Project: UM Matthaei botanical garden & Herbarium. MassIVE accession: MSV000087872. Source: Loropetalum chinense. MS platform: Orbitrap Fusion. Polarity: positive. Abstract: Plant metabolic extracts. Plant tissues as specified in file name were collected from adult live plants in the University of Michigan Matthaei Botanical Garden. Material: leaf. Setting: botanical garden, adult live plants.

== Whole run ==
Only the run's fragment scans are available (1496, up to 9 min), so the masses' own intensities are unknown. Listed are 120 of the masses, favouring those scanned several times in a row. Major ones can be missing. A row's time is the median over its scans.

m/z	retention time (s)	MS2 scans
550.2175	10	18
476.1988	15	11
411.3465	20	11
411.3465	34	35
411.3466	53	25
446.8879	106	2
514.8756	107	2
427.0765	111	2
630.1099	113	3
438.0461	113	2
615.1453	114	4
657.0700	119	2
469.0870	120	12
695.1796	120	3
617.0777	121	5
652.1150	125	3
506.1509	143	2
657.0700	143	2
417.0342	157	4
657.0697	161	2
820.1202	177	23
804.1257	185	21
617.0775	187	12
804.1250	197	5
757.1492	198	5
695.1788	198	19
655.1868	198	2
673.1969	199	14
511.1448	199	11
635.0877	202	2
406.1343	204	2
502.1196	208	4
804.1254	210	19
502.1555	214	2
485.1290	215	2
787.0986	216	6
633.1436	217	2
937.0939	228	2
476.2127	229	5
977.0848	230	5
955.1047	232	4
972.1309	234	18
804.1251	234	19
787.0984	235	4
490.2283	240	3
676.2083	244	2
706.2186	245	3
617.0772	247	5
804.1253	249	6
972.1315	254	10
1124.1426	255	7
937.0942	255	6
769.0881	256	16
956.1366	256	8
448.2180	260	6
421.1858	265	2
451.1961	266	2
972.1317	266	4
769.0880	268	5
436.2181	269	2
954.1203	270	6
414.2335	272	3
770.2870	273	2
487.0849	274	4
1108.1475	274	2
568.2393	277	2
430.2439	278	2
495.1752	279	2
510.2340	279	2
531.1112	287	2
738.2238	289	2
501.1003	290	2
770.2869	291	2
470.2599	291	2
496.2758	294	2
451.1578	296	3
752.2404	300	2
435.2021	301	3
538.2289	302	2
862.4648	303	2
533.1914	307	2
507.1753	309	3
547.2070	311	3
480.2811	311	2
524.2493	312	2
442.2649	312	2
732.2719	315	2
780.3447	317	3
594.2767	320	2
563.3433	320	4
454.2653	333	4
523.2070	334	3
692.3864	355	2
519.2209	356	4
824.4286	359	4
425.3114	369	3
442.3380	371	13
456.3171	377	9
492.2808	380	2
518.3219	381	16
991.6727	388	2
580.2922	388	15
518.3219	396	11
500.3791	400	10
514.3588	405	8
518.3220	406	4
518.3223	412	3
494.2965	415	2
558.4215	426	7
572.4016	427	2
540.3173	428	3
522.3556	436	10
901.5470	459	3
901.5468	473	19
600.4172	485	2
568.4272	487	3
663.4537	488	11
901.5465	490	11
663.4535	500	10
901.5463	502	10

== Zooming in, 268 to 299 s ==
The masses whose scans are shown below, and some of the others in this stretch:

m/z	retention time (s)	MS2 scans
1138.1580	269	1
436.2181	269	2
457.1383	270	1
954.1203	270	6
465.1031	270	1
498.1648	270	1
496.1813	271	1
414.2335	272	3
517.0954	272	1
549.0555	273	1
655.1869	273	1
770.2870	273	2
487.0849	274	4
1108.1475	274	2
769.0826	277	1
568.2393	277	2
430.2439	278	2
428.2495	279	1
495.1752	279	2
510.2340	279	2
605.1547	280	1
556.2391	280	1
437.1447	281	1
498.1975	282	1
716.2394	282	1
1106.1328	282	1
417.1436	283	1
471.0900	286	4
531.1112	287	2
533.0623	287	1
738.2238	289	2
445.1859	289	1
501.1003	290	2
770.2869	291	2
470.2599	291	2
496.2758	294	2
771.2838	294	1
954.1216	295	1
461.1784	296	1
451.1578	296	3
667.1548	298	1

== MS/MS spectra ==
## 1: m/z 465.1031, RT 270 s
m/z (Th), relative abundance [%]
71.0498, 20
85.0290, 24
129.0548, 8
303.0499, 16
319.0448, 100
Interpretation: Myricitrin, C21H20O12, [M+H]+, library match (level 2). SMILES CC1OC(Oc2c(-c3cc(O)c(O)c(O)c3)oc3cc(O)cc(O)c3c2=O)C(O)C(O)C1O No standard was run, so an isomer is possible.
Fragment ions:
319.0448 C15H11O8+
303.0499 C15H11O7+
129.0548 C6H9O3+
85.0290 C4H5O2+
71.0498 C4H7O+

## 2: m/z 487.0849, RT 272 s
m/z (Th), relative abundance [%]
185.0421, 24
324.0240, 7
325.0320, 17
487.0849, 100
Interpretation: Appears at about the same time as scan 1, and together they fit one molecule, C21H20O12, as [M+H]+ there and [M+Na]+ here. From this scan alone: [M+Na]+ of C21H20O12; a weak lead is Hyperoside, O=c1c(OC2OC(CO)C(O)C(O)C2O)c(-c2ccc(O)c(O)c2)oc2cc(O)cc(O)c12 or something close to it. (p = 0.65). Likely class: Flavonoids.
Fragment ions:
487.0849 C21H20NaO12+ precursor
325.0320 C15H10NaO7+
324.0240 C15H9NaO7+•
185.0421 C6H10NaO5+

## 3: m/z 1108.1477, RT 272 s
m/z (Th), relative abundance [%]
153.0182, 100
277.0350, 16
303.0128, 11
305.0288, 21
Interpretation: Likely formula C48H34O30 ([M+NH4]+, ion C48H38NO30+). (p = 0.87). Likely class: Tannins.
Fragment ions:
305.0288 C14H9O8+
277.0350 C13H9O7+
153.0182 C7H5O4+

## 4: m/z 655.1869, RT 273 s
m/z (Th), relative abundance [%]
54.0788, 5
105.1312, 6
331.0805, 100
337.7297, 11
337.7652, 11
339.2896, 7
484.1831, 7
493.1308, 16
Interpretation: Ion formula C29H35O17+; adduct and structure open.

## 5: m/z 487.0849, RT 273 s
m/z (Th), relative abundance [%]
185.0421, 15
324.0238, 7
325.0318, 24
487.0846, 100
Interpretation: Elutes with scan 1, and together they fit one molecule, C21H20O12, as [M+H]+ there and [M+Na]+ here. Without that clue: [M+Na]+ of C21H20O12; a weak lead is Hyperoside, O=c1c(OC2OC(CO)C(O)C(O)C2O)c(-c2ccc(O)c(O)c2)oc2cc(O)cc(O)c12 or something close to it. (p = 0.65). Likely class: Flavonoids.
Fragment ions:
487.0846 C21H20NaO12+ precursor
325.0318 C15H10NaO7+
324.0238 C15H9NaO7+•
185.0421 C6H10NaO5+

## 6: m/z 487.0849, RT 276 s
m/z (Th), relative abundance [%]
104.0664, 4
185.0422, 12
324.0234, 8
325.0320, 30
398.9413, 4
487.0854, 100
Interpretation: Elutes with scan 1, and together they fit one molecule, C21H20O12, as [M+H]+ there and [M+Na]+ here. From this scan alone: [M+Na]+ of C21H20O12; probably Hyperoside, O=c1c(OC2OC(CO)C(O)C(O)C2O)c(-c2ccc(O)c(O)c2)oc2cc(O)cc(O)c12 or a near isomer. (p = 0.85). Likely class: Flavonoids.
Structure candidates for C21H20O12 [M+Na]+, most likely first:
16% Hyperoside, O=c1c(OC2OC(CO)C(O)C(O)C2O)c(-c2ccc(O)c(O)c2)oc2cc(O)cc(O)c12
10% Isoquercitroside, O=c1c(OC2OC(C(O)CO)C(O)C2O)c(-c2ccc(O)c(O)c2)oc2cc(O)cc(O)c12
3% O=c1c(OC2OC(CO)C(O)C(O)C2O)c(-c2ccc(O)cc2)oc2cc(O)c(O)c(O)c12
71% something else
Fragment ions:
487.0854 C21H20NaO12+ precursor
325.0320 C15H10NaO7+
185.0422 C6H10NaO5+

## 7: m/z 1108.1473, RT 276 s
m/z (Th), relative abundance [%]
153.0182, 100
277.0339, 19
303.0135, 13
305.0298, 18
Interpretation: Likely formula C48H34O30 ([M+NH4]+, ion C48H38NO30+). (p = 0.87).
Fragment ions:
305.0298 C14H9O8+
277.0339 C13H9O7+
153.0182 C7H5O4+

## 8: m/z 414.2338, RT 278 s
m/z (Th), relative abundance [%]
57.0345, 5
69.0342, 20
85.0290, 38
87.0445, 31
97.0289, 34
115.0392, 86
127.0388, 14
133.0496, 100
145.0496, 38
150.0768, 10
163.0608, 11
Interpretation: [M+NH4]+ of C17H32O10; a weak lead is hexyl 6-O-pentopyranosylhexopyranoside, CCCCCCOC1OC(COC2OCC(O)C(O)C2O)C(O)C(O)C1O or something close to it. (p = 0.59). Likely class: Fatty Acyls.
Fragment ions:
163.0608 C6H11O5+
150.0768 C5H12NO4+
145.0496 C6H9O4+
133.0496 C5H9O4+
127.0388 C6H7O3+
115.0392 C5H7O3+
97.0289 C5H5O2+
87.0445 C4H7O2+
85.0290 C4H5O2+
69.0342 C4H5O+
57.0345 C3H5O+

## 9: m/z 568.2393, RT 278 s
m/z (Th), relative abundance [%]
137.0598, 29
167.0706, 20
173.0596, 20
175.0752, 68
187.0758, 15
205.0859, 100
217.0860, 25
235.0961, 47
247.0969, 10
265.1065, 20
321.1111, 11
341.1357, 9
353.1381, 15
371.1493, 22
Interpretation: [M+NH4]+ of C27H34O12; a weak lead is Isoeucommin A, COc1cc(C2OCC3C(c4cc(OC)c(O)c(OC)c4)OCC23)ccc1OC1OC(CO)C(O)C(O)C1O or something close to it. (p = 0.52). Likely class: Lignan glycosides.
Structure candidates for C27H34O12 [M+NH4]+, most likely first:
26% Isoeucommin A, COc1cc(C2OCC3C(c4cc(OC)c(O)c(OC)c4)OCC23)ccc1OC1OC(CO)C(O)C(O)C1O
11% Eucommin A, COc1cc(C2OCC3C(c4cc(OC)c(OC5OC(CO)C(O)C(O)C5O)c(OC)c4)OCC23)ccc1O
63% something else
Fragment ions:
371.1493 C21H23O6+
265.1065 C14H17O5+
247.0969 C14H15O4+
235.0961 C13H15O4+
217.0860 C13H13O3+
205.0859 C12H13O3+
187.0758 C12H11O2+
175.0752 C11H11O2+
173.0596 C11H9O2+
167.0706 C9H11O3+
137.0598 C8H9O2+

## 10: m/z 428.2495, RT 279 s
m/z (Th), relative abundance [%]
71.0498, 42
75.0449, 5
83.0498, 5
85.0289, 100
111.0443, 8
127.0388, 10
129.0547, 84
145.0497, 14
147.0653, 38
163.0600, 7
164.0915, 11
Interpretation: Likely formula C18H34O10 ([M+NH4]+, ion C18H38NO10+). (p = 0.99). Likely class: Fatty Acyls.
Structure candidates for C18H34O10 [M+NH4]+, most likely first:
6% CCCCCCOC1OC(COC2OC(C)C(O)C(O)C2O)C(O)C(O)C1O (in silico)
4% CCCCCCOC1OC(CO)C(O)C(O)C1OC1OC(C)C(O)C(O)C1O
90% something else
Fragment ions:
164.0915 C6H14NO4+
163.0600 C6H11O5+
147.0653 C6H11O4+
145.0497 C6H9O4+
129.0547 C6H9O3+
127.0388 C6H7O3+
111.0443 C6H7O2+
85.0289 C4H5O2+
83.0498 C5H7O+
75.0449 C3H7O2+
71.0498 C4H7O+

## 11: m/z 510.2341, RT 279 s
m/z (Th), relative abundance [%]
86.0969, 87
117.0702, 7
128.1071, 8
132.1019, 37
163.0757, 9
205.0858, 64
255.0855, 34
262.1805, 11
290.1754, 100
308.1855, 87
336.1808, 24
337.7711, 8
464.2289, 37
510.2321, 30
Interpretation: Best ion formula, uncertain: C25H36NO10+. (p = 0.86). Likely class: Carboxylic acids and derivatives.
Fragment ions:
510.2321 C25H36NO10+ precursor
464.2289 C24H34NO8+
336.1808 C18H26NO5+
308.1855 C17H26NO4+
290.1754 C17H24NO3+
262.1805 C16H24NO2+
205.0858 C12H13O3+
163.0757 C10H11O2+
132.1019 C6H14NO2+
128.1071 C7H14NO+
117.0702 C9H9+
86.0969 C5H12N+

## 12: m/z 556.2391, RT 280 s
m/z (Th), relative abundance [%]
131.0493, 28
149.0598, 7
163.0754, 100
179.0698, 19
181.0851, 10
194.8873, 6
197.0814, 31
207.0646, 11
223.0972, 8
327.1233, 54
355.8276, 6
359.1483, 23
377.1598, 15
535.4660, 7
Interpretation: Likely formula C26H34O12 ([M+NH4]+, ion C26H38NO12+). (p = 0.96). Likely class: Lignan glycosides.
Fragment ions:
377.1598 C20H25O7+
223.0972 C12H15O4+
207.0646 C11H11O4+
197.0814 C10H13O4+
179.0698 C10H11O3+
163.0754 C10H11O2+
149.0598 C9H9O2+
131.0493 C9H7O+

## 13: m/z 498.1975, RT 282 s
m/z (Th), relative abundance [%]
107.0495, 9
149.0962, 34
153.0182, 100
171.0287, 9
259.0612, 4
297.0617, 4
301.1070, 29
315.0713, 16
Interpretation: Likely formula C23H28O11 ([M+NH4]+, ion C23H32NO11+). (p = 1.00).
Structure candidates for C23H28O11 [M+NH4]+, most likely first:
44% CC(CCc1ccc(O)cc1)OC1OC(COC(=O)c2cc(O)c(O)c(O)c2)C(O)C(O)C1O
9% Querglanin, Cc1cc(OC2OC(COC(=O)c3cc(O)c(O)c(O)c3)C(O)C(O)C2O)c(C(C)C)cc1O
47% something else
Fragment ions:
315.0713 C13H15O9+
301.1070 C17H17O5+
297.0617 C13H13O8+
259.0612 C14H11O5+
171.0287 C7H7O5+
153.0182 C7H5O4+
149.0962 C10H13O+
107.0495 C7H7O+

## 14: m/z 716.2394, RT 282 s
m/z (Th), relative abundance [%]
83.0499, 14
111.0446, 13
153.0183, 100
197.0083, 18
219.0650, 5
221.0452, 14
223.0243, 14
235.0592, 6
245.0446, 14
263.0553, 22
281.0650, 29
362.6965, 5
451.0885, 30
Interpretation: Best ion formula, uncertain: C31H42NO18+. (p = 0.65).
Fragment ions:
451.0885 C20H19O12+
281.0650 C13H13O7+
263.0553 C13H11O6+
245.0446 C13H9O5+
223.0243 C10H7O6+
221.0452 C11H9O5+
219.0650 C12H11O4+
197.0083 C8H5O6+
153.0183 C7H5O4+
111.0446 C6H7O2+
83.0499 C5H7O+

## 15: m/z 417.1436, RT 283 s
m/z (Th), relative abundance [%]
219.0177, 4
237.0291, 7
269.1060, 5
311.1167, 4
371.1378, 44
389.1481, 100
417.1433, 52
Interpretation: Losses from the precursor: CO to 389.1481, CH2O2 to 371.1378. No confident formula. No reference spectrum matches.

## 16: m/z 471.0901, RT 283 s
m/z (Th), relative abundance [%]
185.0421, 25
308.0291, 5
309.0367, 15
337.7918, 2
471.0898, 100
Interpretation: [M+Na]+ of C21H20O11; probably Kaempferol-3-O-glucoside, O=c1c(OC2OC(CO)C(O)C(O)C2O)c(-c2ccc(O)cc2)oc2cc(O)cc(O)c12 or a near isomer. (p = 0.81). Likely class: Flavonoids.
Fragment ions:
471.0898 C21H20NaO11+ precursor
309.0367 C15H10NaO6+
308.0291 C15H9NaO6+•
185.0421 C6H10NaO5+

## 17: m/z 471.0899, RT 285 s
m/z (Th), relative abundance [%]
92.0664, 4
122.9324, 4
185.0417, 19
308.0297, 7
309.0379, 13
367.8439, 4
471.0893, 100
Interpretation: [M+Na]+ of C21H20O11; probably Kaempferol-3-O-glucoside, O=c1c(OC2OC(CO)C(O)C(O)C2O)c(-c2ccc(O)cc2)oc2cc(O)cc(O)c12 or a near isomer. (p = 0.79). Likely class: Flavonoids.
Fragment ions:
471.0893 C21H20NaO11+ precursor
309.0379 C15H10NaO6+
308.0297 C15H9NaO6+•
185.0417 C6H10NaO5+

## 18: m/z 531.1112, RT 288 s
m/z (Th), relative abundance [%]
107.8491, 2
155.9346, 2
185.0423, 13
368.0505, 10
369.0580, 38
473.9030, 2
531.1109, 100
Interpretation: [M+Na]+ of C23H24O13; probably Syringetin-3-O-glucoside, COc1cc(-c2oc3cc(O)cc(O)c3c(=O)c2OC2OC(CO)C(O)C(O)C2O)cc(OC)c1O or a near isomer. (p = 0.83). Likely class: Flavonoids.
Structure candidates for C23H24O13 [M+Na]+, most likely first:
8% Syringetin-3-O-glucoside, COc1cc(-c2oc3cc(O)cc(O)c3c(=O)c2OC2OC(CO)C(O)C(O)C2O)cc(OC)c1O
4% eupatolitin 3-glucoside, COc1cc2oc(-c3ccc(O)c(O)c3)c(OC3OC(CO)C(O)C(O)C3O)c(=O)c2c(O)c1OC
88% something else
Fragment ions:
531.1109 C23H24NaO13+ precursor
369.0580 C17H14NaO8+
368.0505 C17H13NaO8+•
185.0423 C6H10NaO5+

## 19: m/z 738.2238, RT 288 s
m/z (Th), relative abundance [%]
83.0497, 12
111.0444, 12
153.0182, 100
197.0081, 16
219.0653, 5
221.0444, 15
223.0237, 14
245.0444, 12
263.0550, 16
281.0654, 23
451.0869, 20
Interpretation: Ranked ion formulas (unconfirmed): C33H40NO18+ 0.77. Assuming C33H40NO18+: fragments: 451.0869 C20H19O12+, 281.0654 C13H13O7+, 263.0550 C13H11O6+, 245.0444 C13H9O5+, 223.0237 C10H7O6+, 221.0444 C11H9O5+, 219.0653 C12H11O4+, 197.0081 C8H5O6+, 153.0182 C7H5O4+, 111.0444 C6H7O2+, 83.0497 C5H7O+. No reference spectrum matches.

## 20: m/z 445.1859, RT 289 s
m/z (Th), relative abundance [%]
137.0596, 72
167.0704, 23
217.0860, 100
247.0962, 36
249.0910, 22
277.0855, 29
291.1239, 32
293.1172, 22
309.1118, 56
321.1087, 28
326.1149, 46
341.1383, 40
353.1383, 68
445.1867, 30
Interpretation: Ion formula C24H29O8+; adduct and structure open. (p = 0.96).
Fragment ions:
445.1867 C24H29O8+ precursor
353.1383 C21H21O5+
341.1383 C20H21O5+
326.1149 C19H18O5+•
309.1118 C19H17O4+
293.1172 C19H17O3+
291.1239 C16H19O5+
249.0910 C17H13O2+
247.0962 C14H15O4+
217.0860 C13H13O3+
167.0704 C9H11O3+
137.0596 C8H9O2+

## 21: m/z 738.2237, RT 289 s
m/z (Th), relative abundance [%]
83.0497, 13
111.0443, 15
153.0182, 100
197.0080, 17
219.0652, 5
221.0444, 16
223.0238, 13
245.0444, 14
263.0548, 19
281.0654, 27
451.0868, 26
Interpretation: Ranked ion formulas (unconfirmed): C33H40NO18+ 0.74. Assuming C33H40NO18+: peaks explained: 451.0868 C20H19O12+, 281.0654 C13H13O7+, 263.0548 C13H11O6+, 245.0444 C13H9O5+, 223.0238 C10H7O6+, 221.0444 C11H9O5+, 219.0652 C12H11O4+, 197.0080 C8H5O6+, 153.0182 C7H5O4+, 111.0443 C6H7O2+, 83.0497 C5H7O+. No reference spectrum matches.

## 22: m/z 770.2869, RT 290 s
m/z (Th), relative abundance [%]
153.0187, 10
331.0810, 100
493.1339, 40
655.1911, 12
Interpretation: Best ion formula, uncertain: C35H48NO18+. This ion alone may not settle the call. (p = 0.59).
Fragment ions:
655.1911 C32H33NO14+•
493.1339 C23H25O12+
331.0810 C17H15O7+
153.0187 C7H5O4+

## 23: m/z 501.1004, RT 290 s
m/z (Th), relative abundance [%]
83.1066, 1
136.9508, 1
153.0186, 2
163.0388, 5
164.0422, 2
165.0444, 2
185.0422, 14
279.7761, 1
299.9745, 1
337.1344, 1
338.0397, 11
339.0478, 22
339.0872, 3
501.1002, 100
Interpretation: [M+Na]+ of C22H22O12; a weak lead is Isorhamnetin-3-O-glucoside, COc1cc(-c2oc3cc(O)cc(O)c3c(=O)c2OC2OC(CO)C(O)C(O)C2O)ccc1O or something close to it. (p = 0.62). Likely class: Flavonoids.
Fragment ions:
501.1002 C22H22NaO12+ precursor
339.0872 C19H15O6+
339.0478 C16H12NaO7+
338.0397 C16H11NaO7+•
185.0422 C6H10NaO5+
163.0388 C9H7O3+
153.0186 C7H5O4+

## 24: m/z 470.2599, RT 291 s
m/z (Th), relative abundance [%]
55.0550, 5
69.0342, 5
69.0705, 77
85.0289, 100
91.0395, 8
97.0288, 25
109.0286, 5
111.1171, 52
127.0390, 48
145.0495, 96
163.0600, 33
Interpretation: Likely formula C20H36O11 ([M+NH4]+, ion C20H40NO11+). (p = 0.99). Likely class: Fatty Acyls.
Fragment ions:
163.0600 C6H11O5+
145.0495 C6H9O4+
127.0390 C6H7O3+
111.1171 C8H15+
109.0286 C6H5O2+
97.0288 C5H5O2+
91.0395 C3H7O3+
85.0289 C4H5O2+
69.0705 C5H9+
69.0342 C4H5O+
55.0550 C4H7+

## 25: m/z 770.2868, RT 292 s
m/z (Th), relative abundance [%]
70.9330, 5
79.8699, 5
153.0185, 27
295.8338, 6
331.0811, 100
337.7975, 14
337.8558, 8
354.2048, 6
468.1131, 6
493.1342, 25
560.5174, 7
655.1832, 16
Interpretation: Best ion formula, uncertain: C35H48NO18+. This ion alone may not settle the call. (p = 0.81).
Fragment ions:
493.1342 C23H25O12+
468.1131 C20H22NO12+
331.0811 C17H15O7+
153.0185 C7H5O4+

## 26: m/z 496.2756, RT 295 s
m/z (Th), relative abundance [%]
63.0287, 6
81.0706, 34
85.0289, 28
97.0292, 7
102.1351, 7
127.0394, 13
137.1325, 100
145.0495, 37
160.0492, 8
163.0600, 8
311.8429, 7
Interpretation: [M+NH4]+ of C22H38O11; a weak lead is Jasminoside N, CC(C)=CCCC(C)=CCOC1OC(COC2OC(CO)C(O)C(O)C2O)C(O)C(O)C1O or something close to it. (p = 0.50).
Structure candidates for C22H38O11 [M+NH4]+, most likely first:
12% Jasminoside N, CC(C)=CCCC(C)=CCOC1OC(COC2OC(CO)C(O)C(O)C2O)C(O)C(O)C1O
9% C=CC(C)(CCC=C(C)C)OC1OC(CO)C(OC2OC(CO)C(O)C(O)C2O)C(O)C1O
6% CC(C)=CCCC(C)=CCOC1OC(CO)C(OC2OC(CO)C(O)C(O)C2O)C(O)C1O
3% C=CC(C)(CCC=C(C)C)OC1OC(COC2OC(CO)C(O)C(O)C2O)C(O)C(O)C1O (in silico)
70% something else
Fragment ions:
163.0600 C6H11O5+
145.0495 C6H9O4+
137.1325 C10H17+
127.0394 C6H7O3+
97.0292 C5H5O2+
85.0289 C4H5O2+
81.0706 C6H9+

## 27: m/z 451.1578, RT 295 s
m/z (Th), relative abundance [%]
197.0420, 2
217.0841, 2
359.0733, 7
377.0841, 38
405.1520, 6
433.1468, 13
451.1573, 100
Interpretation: Likely formula C20H28O10 ([M+Na]+, ion C20H28NaO10+). (p = 0.99). Likely class: Organooxygen compounds.
Fragment ions:
451.1573 C20H28NaO10+ precursor
433.1468 C20H26NaO9+
405.1520 C19H26NaO8+
377.0841 C16H18NaO9+
217.0841 C11H14NaO3+
197.0420 C7H10NaO5+

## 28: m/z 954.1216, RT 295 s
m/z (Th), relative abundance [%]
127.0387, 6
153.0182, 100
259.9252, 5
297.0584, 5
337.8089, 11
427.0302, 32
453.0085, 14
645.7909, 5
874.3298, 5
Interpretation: Best ion formula, uncertain: C41H32NO26+. (p = 0.79).
Structure candidates for C41H28O26 [M+NH4]+, most likely first:
12% O=C(OC1C(O)OC2COC(=O)c3cc4c(c(O)c3-c3c(cc(O)c(O)c3O)C(=O)OC2C1OC(=O)c1cc(O)c(O)c(O)c1)OC(=O)c1cc(O)c(O)c(O)c1O4)c1cc(O)c(O)c(O)c1 (in silico)
88% something else
Fragment ions:
427.0302 C20H11O11+
153.0182 C7H5O4+
127.0387 C6H7O3+

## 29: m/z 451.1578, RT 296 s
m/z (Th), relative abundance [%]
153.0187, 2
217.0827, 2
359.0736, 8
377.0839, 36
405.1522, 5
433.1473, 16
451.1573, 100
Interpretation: Likely formula C20H28O10 ([M+Na]+, ion C20H28NaO10+). (p = 0.99). Likely class: Organooxygen compounds.
Fragment ions:
451.1573 C20H28NaO10+ precursor
433.1473 C20H26NaO9+
405.1522 C19H26NaO8+
377.0839 C16H18NaO9+
153.0187 C7H5O4+

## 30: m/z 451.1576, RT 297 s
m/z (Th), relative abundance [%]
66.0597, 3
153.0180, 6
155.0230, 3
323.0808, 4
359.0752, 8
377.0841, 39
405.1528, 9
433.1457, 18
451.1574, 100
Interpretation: Likely formula C20H28O10 ([M+Na]+, ion C20H28NaO10+). (p = 0.96). Likely class: Organooxygen compounds.
Fragment ions:
451.1574 C20H28NaO10+ precursor
405.1528 C19H26NaO8+
377.0841 C16H18NaO9+
153.0180 C7H5O4+

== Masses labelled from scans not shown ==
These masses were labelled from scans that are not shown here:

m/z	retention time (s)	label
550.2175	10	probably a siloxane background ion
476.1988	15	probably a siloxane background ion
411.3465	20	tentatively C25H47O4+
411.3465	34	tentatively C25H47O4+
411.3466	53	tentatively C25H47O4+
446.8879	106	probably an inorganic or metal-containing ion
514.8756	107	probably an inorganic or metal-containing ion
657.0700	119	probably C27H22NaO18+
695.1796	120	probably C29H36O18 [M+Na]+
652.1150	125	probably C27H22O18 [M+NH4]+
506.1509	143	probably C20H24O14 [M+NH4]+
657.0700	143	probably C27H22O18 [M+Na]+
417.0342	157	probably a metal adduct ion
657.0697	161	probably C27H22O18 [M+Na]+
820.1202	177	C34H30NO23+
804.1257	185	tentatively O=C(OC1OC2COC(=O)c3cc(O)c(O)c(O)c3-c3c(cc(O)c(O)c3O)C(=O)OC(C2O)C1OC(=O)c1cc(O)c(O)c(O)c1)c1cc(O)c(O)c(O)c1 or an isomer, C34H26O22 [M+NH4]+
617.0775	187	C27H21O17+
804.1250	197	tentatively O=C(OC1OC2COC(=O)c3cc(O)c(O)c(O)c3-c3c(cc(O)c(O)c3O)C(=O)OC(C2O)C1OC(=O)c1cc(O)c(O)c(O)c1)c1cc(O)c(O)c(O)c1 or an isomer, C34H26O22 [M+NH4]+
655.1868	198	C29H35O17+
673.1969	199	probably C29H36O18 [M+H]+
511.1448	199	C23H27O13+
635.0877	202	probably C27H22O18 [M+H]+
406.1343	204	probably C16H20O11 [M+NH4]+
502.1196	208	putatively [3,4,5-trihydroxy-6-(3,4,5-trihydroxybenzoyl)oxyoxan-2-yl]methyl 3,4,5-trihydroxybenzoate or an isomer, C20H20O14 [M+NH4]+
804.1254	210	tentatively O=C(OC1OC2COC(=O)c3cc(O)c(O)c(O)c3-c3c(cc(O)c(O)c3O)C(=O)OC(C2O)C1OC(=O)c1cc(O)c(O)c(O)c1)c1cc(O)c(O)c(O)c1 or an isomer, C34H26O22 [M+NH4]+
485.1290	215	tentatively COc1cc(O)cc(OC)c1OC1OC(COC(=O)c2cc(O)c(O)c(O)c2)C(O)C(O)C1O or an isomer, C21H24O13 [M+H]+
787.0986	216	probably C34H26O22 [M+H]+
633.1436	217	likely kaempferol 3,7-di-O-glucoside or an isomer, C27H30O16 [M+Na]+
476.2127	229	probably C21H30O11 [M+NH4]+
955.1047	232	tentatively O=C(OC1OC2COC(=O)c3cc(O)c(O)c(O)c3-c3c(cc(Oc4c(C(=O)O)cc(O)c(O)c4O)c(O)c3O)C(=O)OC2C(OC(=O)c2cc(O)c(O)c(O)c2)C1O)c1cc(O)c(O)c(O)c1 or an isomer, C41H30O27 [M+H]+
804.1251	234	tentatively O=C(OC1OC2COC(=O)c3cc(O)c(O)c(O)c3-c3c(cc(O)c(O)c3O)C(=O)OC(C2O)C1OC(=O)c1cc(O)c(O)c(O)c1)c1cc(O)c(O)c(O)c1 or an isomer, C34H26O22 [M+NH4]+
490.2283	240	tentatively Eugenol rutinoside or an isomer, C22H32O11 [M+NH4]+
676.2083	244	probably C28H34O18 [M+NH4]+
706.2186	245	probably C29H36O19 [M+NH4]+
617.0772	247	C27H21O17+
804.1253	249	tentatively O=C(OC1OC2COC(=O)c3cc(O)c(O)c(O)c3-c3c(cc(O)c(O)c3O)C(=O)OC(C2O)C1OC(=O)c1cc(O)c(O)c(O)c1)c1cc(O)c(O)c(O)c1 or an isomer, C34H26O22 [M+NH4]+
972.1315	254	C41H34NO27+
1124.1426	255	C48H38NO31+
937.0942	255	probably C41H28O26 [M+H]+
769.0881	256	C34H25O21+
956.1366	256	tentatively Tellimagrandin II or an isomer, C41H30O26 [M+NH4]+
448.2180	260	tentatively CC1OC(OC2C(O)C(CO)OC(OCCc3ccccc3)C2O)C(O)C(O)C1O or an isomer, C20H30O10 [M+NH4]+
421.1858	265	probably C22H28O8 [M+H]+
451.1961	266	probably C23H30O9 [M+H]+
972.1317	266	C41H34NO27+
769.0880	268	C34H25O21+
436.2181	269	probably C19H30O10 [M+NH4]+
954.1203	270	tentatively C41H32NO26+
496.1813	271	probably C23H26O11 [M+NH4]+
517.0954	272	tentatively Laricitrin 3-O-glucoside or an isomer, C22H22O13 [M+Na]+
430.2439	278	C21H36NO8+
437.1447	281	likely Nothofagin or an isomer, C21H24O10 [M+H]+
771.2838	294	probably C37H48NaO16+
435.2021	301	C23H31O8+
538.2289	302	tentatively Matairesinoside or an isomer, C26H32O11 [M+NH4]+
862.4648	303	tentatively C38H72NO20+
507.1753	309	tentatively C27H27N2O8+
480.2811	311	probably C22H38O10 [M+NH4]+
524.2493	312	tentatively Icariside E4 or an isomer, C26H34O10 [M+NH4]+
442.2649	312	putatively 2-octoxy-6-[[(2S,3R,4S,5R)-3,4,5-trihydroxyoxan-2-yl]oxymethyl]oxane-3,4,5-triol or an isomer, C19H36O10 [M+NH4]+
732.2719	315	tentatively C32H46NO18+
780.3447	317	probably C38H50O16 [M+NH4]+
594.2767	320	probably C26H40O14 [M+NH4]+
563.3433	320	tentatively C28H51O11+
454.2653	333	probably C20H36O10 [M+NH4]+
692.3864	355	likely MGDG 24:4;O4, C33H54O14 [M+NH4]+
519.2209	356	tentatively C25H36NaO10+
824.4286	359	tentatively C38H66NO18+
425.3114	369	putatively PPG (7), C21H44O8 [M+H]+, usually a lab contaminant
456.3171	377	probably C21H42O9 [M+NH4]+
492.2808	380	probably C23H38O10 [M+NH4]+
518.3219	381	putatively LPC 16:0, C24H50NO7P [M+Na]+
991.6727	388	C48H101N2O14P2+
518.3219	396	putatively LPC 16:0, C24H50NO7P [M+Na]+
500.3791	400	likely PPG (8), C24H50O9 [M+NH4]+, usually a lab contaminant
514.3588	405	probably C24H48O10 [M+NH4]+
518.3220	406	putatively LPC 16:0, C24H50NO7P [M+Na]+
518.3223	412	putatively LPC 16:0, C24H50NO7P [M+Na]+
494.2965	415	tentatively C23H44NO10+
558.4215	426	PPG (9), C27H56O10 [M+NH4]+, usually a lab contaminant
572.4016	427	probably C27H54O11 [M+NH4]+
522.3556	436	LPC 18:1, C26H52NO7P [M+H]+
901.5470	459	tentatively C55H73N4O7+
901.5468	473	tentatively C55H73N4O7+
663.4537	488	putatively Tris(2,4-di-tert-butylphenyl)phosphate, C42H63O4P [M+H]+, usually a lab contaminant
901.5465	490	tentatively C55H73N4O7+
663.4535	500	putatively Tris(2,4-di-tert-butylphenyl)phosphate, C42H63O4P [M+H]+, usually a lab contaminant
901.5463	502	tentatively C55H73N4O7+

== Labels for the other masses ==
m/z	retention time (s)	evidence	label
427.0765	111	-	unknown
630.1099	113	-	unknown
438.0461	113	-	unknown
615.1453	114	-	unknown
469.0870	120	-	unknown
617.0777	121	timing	probably [M+H-H2O]+ of the molecule that gives 652.1150 (C27H22O18)
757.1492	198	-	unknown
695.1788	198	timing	probably [M+Na]+ of the molecule that gives 673.1969 (C29H36O18)
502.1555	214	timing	probably [M+NH4]+ of the molecule that gives 485.1290 (C21H24O13)
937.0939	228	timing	probably [M+H-H2O]+ of the molecule that gives 955.1047 (C41H30O27)
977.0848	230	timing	probably [M+Na]+ of the molecule that gives 955.1047 (C41H30O27)
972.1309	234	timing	probably [M+NH4]+ of the molecule that gives 955.1047 (C41H30O27)
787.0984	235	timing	probably [M+H]+ of the molecule that gives 804.1251 (C34H26O22)
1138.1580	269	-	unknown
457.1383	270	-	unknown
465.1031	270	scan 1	putatively Myricitrin or an isomer, C21H20O12 [M+H]+
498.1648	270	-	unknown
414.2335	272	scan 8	tentatively hexyl 6-O-pentopyranosylhexopyranoside or an isomer, C17H32O10 [M+NH4]+
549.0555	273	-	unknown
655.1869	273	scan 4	probably C29H35O17+
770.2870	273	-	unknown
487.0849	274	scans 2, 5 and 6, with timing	likely Hyperoside or an isomer, C21H20O12 [M+Na]+, though it may just be [M+Na]+ of the molecule that gives 465.1031 (putatively Myricitrin or an isomer)
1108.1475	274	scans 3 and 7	probably C48H34O30 [M+NH4]+
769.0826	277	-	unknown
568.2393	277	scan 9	tentatively Isoeucommin A or an isomer, C27H34O12 [M+NH4]+
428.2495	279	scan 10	probably C18H34O10 [M+NH4]+
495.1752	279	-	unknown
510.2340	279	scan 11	tentatively C25H36NO10+
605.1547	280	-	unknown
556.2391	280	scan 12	probably C26H34O12 [M+NH4]+
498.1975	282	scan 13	probably C23H28O11 [M+NH4]+
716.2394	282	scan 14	tentatively C31H42NO18+
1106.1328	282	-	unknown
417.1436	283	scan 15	unknown
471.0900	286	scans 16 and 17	likely Kaempferol-3-O-glucoside or an isomer, C21H20O11 [M+Na]+
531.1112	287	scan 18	likely Syringetin-3-O-glucoside or an isomer, C23H24O13 [M+Na]+
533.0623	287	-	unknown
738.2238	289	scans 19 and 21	unknown
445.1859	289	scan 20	C24H29O8+
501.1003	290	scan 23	tentatively Isorhamnetin-3-O-glucoside or an isomer, C22H22O12 [M+Na]+
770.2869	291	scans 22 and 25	tentatively C35H48NO18+
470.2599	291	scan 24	probably C20H36O11 [M+NH4]+
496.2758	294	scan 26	tentatively Jasminoside N or an isomer, C22H38O11 [M+NH4]+
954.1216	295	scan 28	tentatively C41H32NO26+
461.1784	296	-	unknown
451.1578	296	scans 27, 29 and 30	probably C20H28O10 [M+Na]+
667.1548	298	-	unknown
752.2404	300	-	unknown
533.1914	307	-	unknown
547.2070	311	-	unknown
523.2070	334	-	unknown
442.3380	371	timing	probably [M+NH4]+ of the molecule that gives 425.3114 (putatively PPG (7)), usually a lab contaminant
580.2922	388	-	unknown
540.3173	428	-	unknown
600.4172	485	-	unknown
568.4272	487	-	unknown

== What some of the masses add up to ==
- At 125 s, 2 masses probably come from one molecule, C27H22O18: 652.1150 [M+NH4]+ and 617.0777 [M+H-H2O]+.
- At 199 s, 2 masses probably come from one molecule, C29H36O18: 673.1969 [M+H]+ and 695.1788 [M+Na]+.
- At 215 s, 2 masses probably come from one molecule, tentatively COc1cc(O)cc(OC)c1OC1OC(COC(=O)c2cc(O)c(O)c(O)c2)C(O)C(O)C1O or an isomer (C21H24O13): 485.1290 [M+H]+ and 502.1555 [M+NH4]+.
- At 232 s, 4 masses probably come from one molecule, tentatively O=C(OC1OC2COC(=O)c3cc(O)c(O)c(O)c3-c3c(cc(Oc4c(C(=O)O)cc(O)c(O)c4O)c(O)c3O)C(=O)OC2C(OC(=O)c2cc(O)c(O)c(O)c2)C1O)c1cc(O)c(O)c(O)c1 or an isomer (C41H30O27): 955.1047 [M+H]+, 977.0848 [M+Na]+, 972.1309 [M+NH4]+ and 937.0939 [M+H-H2O]+.
- At 234 s, 2 masses probably come from one molecule, tentatively O=C(OC1OC2COC(=O)c3cc(O)c(O)c(O)c3-c3c(cc(O)c(O)c3O)C(=O)OC(C2O)C1OC(=O)c1cc(O)c(O)c(O)c1)c1cc(O)c(O)c(O)c1 or an isomer (C34H26O22): 804.1251 [M+NH4]+ and 787.0984 [M+H]+.
- At 369 s, 2 masses probably come from one molecule, putatively PPG (7) (C21H44O8), usually a lab contaminant: 425.3114 [M+H]+ and 442.3380 [M+NH4]+.